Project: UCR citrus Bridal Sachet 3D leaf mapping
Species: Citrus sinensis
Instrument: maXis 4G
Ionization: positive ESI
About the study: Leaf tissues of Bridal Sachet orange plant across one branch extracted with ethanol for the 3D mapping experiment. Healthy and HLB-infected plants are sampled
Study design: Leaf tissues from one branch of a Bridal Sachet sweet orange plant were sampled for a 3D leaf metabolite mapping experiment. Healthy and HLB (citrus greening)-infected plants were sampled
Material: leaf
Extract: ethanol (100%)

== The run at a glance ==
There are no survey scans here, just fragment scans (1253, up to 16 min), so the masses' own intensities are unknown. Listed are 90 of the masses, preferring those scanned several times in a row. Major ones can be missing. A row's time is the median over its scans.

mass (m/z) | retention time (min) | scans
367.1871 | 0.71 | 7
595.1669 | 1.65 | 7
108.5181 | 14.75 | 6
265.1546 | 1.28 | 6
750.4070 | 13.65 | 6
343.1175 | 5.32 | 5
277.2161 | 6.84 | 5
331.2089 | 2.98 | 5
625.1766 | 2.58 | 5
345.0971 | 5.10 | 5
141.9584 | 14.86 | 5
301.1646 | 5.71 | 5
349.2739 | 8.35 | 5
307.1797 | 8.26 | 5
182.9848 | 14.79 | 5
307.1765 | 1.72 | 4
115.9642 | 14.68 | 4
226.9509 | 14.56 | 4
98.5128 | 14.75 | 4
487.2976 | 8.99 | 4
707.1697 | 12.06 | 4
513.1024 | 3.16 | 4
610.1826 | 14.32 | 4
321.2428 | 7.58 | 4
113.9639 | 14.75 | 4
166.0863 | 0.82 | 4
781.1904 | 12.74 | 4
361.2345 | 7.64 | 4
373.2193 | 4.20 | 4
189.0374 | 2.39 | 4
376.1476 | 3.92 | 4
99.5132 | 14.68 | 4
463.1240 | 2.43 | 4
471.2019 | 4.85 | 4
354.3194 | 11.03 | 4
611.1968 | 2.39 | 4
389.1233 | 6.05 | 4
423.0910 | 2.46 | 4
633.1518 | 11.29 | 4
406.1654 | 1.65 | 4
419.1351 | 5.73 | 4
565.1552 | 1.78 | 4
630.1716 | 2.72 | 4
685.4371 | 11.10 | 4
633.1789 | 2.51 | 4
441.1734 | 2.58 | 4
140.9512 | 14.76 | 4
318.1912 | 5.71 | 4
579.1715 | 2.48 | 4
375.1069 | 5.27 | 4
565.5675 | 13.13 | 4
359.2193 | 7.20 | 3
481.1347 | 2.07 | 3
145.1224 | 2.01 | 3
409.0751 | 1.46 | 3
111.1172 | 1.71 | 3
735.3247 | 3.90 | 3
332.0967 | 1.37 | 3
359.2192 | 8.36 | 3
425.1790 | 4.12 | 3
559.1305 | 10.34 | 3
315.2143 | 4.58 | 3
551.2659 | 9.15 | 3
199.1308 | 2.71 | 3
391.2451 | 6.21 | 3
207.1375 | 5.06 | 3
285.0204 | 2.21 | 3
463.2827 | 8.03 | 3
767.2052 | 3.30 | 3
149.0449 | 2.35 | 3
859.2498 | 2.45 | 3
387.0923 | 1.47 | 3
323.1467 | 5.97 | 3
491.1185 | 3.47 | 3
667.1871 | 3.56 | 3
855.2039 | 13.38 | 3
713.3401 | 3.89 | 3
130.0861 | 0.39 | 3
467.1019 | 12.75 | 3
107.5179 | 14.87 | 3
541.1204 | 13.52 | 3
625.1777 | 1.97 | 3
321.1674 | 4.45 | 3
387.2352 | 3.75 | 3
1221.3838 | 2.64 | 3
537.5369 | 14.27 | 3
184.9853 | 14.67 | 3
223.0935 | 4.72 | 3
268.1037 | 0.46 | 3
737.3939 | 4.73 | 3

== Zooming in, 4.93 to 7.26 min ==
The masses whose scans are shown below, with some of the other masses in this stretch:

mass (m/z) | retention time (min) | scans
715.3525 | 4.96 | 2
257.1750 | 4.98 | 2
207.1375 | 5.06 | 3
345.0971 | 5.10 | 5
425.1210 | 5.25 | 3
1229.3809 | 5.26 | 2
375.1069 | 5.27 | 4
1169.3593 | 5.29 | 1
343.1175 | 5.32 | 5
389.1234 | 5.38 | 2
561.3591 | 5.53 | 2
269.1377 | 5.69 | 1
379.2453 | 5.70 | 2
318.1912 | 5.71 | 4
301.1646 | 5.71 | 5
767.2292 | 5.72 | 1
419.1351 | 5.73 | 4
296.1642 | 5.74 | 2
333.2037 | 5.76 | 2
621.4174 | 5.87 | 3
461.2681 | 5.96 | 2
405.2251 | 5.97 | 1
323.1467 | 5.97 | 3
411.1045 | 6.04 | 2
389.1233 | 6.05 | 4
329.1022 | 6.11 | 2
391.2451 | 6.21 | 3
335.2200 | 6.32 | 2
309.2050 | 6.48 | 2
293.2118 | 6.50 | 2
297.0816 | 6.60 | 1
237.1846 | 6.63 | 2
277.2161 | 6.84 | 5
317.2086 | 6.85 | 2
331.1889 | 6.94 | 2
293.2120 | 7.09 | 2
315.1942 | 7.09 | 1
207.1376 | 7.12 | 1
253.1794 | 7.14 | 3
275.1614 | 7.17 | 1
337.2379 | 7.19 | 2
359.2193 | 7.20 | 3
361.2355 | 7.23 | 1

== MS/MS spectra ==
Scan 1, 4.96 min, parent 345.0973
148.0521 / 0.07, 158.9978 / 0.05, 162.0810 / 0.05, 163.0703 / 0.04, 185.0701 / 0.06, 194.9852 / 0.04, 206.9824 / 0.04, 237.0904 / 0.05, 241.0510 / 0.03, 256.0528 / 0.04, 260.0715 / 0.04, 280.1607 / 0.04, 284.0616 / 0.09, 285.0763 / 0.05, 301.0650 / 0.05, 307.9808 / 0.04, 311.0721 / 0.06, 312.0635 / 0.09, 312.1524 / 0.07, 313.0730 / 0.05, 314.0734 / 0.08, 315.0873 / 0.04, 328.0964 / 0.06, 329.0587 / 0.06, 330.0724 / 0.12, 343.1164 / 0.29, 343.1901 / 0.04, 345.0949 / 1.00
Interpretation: Tentative composition C18H17O7+.

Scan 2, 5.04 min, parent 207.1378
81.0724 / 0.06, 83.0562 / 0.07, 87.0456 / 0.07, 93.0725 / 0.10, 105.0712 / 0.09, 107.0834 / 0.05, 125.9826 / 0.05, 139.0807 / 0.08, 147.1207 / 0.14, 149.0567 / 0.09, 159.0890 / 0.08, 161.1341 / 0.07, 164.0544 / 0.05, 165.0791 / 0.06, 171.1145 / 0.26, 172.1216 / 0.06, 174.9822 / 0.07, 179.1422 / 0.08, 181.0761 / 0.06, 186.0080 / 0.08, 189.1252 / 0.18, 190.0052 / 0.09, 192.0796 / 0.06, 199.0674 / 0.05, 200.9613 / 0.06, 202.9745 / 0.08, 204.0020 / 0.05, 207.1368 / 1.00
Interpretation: Composition C13H19O2+; not identified further.

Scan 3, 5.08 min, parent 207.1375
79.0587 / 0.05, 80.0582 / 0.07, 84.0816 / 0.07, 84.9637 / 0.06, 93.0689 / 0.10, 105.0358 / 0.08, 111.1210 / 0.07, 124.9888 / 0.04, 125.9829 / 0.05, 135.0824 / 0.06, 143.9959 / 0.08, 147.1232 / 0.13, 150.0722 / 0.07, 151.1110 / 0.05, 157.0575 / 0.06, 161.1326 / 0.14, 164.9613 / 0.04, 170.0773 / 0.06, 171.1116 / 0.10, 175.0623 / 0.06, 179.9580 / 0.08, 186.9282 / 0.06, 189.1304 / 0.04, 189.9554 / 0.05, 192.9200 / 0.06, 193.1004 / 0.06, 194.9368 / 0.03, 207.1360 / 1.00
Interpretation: Precursor loses CH2O2 to 161.1326.

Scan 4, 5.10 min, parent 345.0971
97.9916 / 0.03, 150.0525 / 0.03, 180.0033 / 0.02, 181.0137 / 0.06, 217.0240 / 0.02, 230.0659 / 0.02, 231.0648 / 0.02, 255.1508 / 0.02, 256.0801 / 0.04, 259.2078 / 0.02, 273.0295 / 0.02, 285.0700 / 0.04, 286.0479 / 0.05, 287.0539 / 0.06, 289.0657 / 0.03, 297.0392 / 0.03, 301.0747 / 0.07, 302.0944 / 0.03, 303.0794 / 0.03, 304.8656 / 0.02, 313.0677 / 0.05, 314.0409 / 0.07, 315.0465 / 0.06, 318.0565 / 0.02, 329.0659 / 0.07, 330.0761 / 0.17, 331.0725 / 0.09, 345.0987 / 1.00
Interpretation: C18H17O7+; most likely C18H16O7 as [M+H]+. No structure assigned.

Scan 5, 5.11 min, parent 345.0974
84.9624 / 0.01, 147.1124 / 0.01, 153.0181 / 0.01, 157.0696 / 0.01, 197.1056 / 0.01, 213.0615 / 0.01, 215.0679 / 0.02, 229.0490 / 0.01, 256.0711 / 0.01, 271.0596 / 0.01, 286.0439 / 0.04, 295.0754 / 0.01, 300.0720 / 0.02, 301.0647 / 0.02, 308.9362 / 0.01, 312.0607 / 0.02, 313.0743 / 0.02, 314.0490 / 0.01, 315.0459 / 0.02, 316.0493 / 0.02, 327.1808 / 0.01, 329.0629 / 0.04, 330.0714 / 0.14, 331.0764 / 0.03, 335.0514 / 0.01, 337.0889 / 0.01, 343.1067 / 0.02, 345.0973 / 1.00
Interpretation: C18H17O7+; most likely C18H16O7 as [M+H]+. No structure assigned. (p = 0.90).
Possible structures for C18H16O7 [M+H]+ (probability):
  0.21 Cirsilineol, COc1cc(-c2cc(=O)c3c(O)c(OC)c(OC)cc3o2)ccc1O
  0.05 Eupatorin, COc1ccc(-c2cc(=O)c3c(O)c(OC)c(OC)cc3o2)cc1O
  0.74 something else
Annotated peaks:
  153.0181 C7H5O4+
  215.0679 C13H11O3+
  229.0490 C13H9O4+
  271.0596 C15H11O5+ loss of C3H6O2
  315.0459 C16H11O7+ loss of C2H6
  329.0629 C17H13O7+ loss of CH4
  345.0973 precursor

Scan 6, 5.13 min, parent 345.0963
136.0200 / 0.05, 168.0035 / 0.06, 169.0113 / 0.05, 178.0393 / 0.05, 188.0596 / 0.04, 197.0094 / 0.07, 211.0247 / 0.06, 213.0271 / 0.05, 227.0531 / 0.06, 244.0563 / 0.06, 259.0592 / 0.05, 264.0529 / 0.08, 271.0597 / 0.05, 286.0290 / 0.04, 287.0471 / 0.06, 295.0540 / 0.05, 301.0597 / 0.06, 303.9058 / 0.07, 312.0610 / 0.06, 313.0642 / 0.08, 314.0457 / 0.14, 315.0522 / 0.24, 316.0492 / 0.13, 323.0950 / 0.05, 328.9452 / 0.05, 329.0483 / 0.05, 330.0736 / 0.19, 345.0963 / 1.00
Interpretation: C18H17O7+; most likely C18H16O7 as [M+H]+. No structure assigned.

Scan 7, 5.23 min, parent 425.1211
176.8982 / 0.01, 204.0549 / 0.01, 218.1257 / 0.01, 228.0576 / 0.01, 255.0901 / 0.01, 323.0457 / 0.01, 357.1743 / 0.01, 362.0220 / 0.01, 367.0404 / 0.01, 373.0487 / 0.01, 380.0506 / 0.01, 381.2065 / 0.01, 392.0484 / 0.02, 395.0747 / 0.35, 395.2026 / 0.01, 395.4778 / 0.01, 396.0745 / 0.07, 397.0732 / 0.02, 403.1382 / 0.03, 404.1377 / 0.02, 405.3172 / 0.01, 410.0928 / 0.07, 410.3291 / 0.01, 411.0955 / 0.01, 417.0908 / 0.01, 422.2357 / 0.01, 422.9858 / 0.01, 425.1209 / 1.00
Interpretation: C21H22NaO8+; most likely C21H22O8 as [M+Na]+. No structure assigned. (p = 0.80). Class: Flavonoids. This scan alone may not settle the call.
Annotated peaks:
  395.0747 C19H16NaO8+ loss of C2H6
  425.1209 precursor

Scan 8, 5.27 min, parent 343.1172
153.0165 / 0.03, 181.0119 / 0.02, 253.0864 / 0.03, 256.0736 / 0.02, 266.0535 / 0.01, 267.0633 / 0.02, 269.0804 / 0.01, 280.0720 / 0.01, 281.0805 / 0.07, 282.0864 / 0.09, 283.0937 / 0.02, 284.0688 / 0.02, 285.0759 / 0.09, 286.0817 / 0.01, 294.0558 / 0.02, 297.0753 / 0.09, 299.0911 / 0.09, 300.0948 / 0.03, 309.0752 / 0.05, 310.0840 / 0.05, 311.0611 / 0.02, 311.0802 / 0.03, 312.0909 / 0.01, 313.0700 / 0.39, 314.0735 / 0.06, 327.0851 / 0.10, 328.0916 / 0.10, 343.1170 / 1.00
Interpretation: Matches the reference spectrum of Scutellarein tetramethyl ether. Formula C19H18O6, ion [M+H]+, structure COc1ccc(-c2cc(=O)c3c(OC)c(OC)c(OC)cc3o2)cc1. (Flavonoids).
Annotated peaks:
  153.0165 C7H5O4+
  181.0119 C8H5O5+
  253.0864 C16H13O3+ loss of C3H6O3
  267.0633 C16H11O4+ loss of C3H8O2
  269.0804 C16H13O4+ loss of C3H6O2
  281.0805 C17H13O4+ loss of C2H6O2
  283.0937 C17H15O4+ loss of C2H4O2
  285.0759 C16H13O5+ loss of C3H6O
  297.0753 C17H13O5+ loss of C2H6O
  299.0911 C17H15O5+ loss of C2H4O
  309.0752 C18H13O5+
  313.0700 C17H13O6+ loss of C2H6
  327.0851 C18H15O6+ loss of CH4
  343.1170 precursor

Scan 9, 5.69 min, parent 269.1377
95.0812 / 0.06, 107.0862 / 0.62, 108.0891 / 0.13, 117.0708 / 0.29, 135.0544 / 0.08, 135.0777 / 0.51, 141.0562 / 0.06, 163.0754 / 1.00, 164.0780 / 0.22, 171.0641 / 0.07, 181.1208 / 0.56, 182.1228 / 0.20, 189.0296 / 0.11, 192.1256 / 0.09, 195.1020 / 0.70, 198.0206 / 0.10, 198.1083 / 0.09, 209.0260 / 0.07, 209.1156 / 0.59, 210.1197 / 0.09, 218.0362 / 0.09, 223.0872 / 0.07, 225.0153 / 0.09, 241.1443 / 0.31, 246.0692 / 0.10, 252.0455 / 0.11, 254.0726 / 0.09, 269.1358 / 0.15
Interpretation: Composition C14H21O5+; not identified further. (p = 1.00).
Annotated peaks:
  107.0862 C8H11+
  117.0708 C9H9+
  163.0754 C10H11O2+
  171.0641 C8H11O4+ loss of C6H10O
  181.1208 C11H17O2+ loss of C3H4O3
  195.1020 C11H15O3+ loss of C3H6O2
  209.1156 C12H17O3+ loss of C2H4O2
  241.1443 C13H21O4+ loss of CO
  269.1358 precursor

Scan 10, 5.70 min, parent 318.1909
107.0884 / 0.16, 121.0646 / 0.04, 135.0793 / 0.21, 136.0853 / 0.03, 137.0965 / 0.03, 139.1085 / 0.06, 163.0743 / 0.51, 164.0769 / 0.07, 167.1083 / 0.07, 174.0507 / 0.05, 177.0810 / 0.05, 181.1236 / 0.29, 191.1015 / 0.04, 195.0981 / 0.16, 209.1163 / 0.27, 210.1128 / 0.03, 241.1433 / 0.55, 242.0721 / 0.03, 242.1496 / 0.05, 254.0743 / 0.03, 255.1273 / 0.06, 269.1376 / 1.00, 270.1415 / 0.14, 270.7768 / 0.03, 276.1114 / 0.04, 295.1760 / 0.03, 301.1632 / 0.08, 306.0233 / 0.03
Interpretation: C15H28NO6+; most likely C15H24O6 as [M+NH4]+. No structure assigned. (p = 0.93).
Annotated peaks:
  135.0793 C9H11O+
  163.0743 C10H11O2+
  209.1163 C12H17O3+
  241.1433 C13H21O4+ loss of C2H7NO2
  269.1376 C14H21O5+
  301.1632 C15H25O6+ loss of NH3

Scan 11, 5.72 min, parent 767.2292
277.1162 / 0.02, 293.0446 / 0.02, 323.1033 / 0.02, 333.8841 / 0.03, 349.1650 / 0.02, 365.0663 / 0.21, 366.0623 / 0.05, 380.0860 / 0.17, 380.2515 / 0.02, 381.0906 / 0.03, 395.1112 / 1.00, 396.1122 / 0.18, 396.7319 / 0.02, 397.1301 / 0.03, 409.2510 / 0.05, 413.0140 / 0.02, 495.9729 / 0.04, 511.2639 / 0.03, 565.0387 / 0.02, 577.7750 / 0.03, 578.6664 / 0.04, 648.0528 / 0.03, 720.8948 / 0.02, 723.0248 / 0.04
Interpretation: Composition C40H40NaO14+; not identified further. (p = 1.00) Class: Flavonoids.

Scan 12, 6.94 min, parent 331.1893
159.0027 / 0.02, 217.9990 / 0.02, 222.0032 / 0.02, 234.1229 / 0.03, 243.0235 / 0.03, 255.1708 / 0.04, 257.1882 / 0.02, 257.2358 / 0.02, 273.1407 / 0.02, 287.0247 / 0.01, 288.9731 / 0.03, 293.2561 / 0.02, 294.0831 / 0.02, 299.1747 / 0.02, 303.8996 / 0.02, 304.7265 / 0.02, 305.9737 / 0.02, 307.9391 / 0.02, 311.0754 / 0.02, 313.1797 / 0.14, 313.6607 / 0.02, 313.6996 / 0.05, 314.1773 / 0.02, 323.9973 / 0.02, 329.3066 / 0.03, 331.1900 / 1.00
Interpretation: Tentative composition C20H27O4+.

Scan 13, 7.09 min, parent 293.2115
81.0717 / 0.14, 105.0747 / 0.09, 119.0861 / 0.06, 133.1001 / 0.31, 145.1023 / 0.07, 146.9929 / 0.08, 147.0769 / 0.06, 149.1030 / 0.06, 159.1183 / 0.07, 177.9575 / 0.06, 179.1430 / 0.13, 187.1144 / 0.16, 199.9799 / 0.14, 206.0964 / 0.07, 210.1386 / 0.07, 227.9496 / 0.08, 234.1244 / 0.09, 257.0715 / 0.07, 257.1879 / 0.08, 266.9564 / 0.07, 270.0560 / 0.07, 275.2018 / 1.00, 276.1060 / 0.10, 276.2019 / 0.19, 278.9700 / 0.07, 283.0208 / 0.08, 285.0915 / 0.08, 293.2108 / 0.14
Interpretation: C18H29O3+; most likely C18H28O3 as [M+H]+. No structure assigned. (p = 0.79).
Annotated peaks:
  119.0861 C9H11+
  133.1001 C10H13+
  179.1430 C12H19O+
  257.1879 C18H25O+ loss of 2 H2O
  275.2018 C18H27O2+ loss of H2O
  293.2108 precursor

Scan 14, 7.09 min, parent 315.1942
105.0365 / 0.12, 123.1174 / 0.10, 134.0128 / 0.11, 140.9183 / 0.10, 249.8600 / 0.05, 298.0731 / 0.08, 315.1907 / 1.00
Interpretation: Appears at about the same time as scan 13, and together they fit one molecule, C18H28O3, as [M+H]+ there and [M+Na]+ here. So this ion is probably C18H28NaO3+.

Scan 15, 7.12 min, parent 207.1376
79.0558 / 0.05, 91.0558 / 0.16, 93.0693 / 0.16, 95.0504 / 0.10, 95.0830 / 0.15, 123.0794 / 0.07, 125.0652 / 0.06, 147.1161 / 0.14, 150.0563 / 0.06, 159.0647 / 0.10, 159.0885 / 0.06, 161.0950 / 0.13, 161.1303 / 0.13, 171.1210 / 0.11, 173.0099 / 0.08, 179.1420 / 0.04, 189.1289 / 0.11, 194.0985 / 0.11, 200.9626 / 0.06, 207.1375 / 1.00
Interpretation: Tentative composition C13H19O2+.

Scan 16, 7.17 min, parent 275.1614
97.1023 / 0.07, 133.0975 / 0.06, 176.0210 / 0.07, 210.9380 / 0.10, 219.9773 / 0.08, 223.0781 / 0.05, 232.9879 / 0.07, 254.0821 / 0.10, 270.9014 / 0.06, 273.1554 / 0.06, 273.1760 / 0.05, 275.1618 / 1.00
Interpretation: Composition C15H24NaO3+; not identified further. Another ion of the same compound would help confirm this.

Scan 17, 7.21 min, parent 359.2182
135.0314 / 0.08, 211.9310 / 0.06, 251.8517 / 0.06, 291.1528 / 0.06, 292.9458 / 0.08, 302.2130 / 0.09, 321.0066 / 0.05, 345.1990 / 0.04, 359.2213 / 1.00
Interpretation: Tentative composition C22H31O4+. This scan alone may not settle the call.

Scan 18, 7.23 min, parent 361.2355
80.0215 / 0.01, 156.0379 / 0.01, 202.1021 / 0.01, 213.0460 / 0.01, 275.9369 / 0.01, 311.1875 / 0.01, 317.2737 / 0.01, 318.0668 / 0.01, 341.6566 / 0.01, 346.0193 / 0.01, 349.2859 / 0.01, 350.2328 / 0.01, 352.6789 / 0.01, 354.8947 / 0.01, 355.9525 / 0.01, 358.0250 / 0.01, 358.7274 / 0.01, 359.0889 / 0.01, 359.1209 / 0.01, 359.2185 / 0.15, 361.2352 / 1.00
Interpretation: Tentative composition C20H34NaO4+. This scan alone may not settle the call.

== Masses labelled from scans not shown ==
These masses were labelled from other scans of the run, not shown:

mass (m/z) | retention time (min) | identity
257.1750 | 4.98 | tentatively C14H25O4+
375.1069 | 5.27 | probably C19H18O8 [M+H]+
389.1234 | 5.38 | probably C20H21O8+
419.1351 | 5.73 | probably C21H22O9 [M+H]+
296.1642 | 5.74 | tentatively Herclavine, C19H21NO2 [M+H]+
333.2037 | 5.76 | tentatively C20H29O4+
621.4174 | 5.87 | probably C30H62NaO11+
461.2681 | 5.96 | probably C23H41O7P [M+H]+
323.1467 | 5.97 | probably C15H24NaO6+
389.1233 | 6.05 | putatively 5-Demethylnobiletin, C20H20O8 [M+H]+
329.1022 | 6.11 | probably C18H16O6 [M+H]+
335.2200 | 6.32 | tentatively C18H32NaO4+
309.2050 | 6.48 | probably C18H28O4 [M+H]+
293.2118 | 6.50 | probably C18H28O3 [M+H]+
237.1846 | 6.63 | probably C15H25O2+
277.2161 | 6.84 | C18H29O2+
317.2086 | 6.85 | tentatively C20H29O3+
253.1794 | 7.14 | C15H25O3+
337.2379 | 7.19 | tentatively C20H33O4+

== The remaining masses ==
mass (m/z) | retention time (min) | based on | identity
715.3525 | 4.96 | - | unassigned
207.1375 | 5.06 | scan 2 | probably C13H19O2+
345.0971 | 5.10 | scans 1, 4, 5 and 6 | probably C18H16O7 [M+H]+
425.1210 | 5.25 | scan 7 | probably C21H22O8 [M+Na]+
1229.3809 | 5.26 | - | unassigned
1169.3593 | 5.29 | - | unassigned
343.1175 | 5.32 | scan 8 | putatively Scutellarein tetramethyl ether, C19H18O6 [M+H]+
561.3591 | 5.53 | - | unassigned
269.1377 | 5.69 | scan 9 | C14H21O5+
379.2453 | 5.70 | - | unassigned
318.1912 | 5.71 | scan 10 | probably C15H24O6 [M+NH4]+
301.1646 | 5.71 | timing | probably [M+H]+ of the molecule that gives 318.1912 (C15H24O6)
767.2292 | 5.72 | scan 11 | C40H40NaO14+
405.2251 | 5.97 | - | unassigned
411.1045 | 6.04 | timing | probably [M+Na]+ of the molecule that gives 389.1233 (putatively 5-Demethylnobiletin)
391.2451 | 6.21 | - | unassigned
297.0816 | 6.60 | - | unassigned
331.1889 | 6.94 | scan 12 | tentatively C20H27O4+
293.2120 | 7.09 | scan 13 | probably C18H28O3 [M+H]+
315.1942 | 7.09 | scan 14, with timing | probably [M+Na]+ of the molecule that gives 293.2120 (C18H28O3)
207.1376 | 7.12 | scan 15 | tentatively C13H19O2+
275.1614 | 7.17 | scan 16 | probably C15H24NaO3+
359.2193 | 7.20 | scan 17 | tentatively C22H31O4+
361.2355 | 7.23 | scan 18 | tentatively C20H34NaO4+

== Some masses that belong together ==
- At 5.71 min, 2 masses probably come from one molecule, C15H24O6: 318.1912 [M+NH4]+ and 301.1646 [M+H]+.
- At 6.05 min, 2 masses probably come from one molecule, putatively 5-Demethylnobiletin (C20H20O8): 389.1233 [M+H]+ and 411.1045 [M+Na]+.
- At 7.09 min, 2 masses probably come from one molecule, C18H28O3: 293.2120 [M+H]+ and 315.1942 [M+Na]+.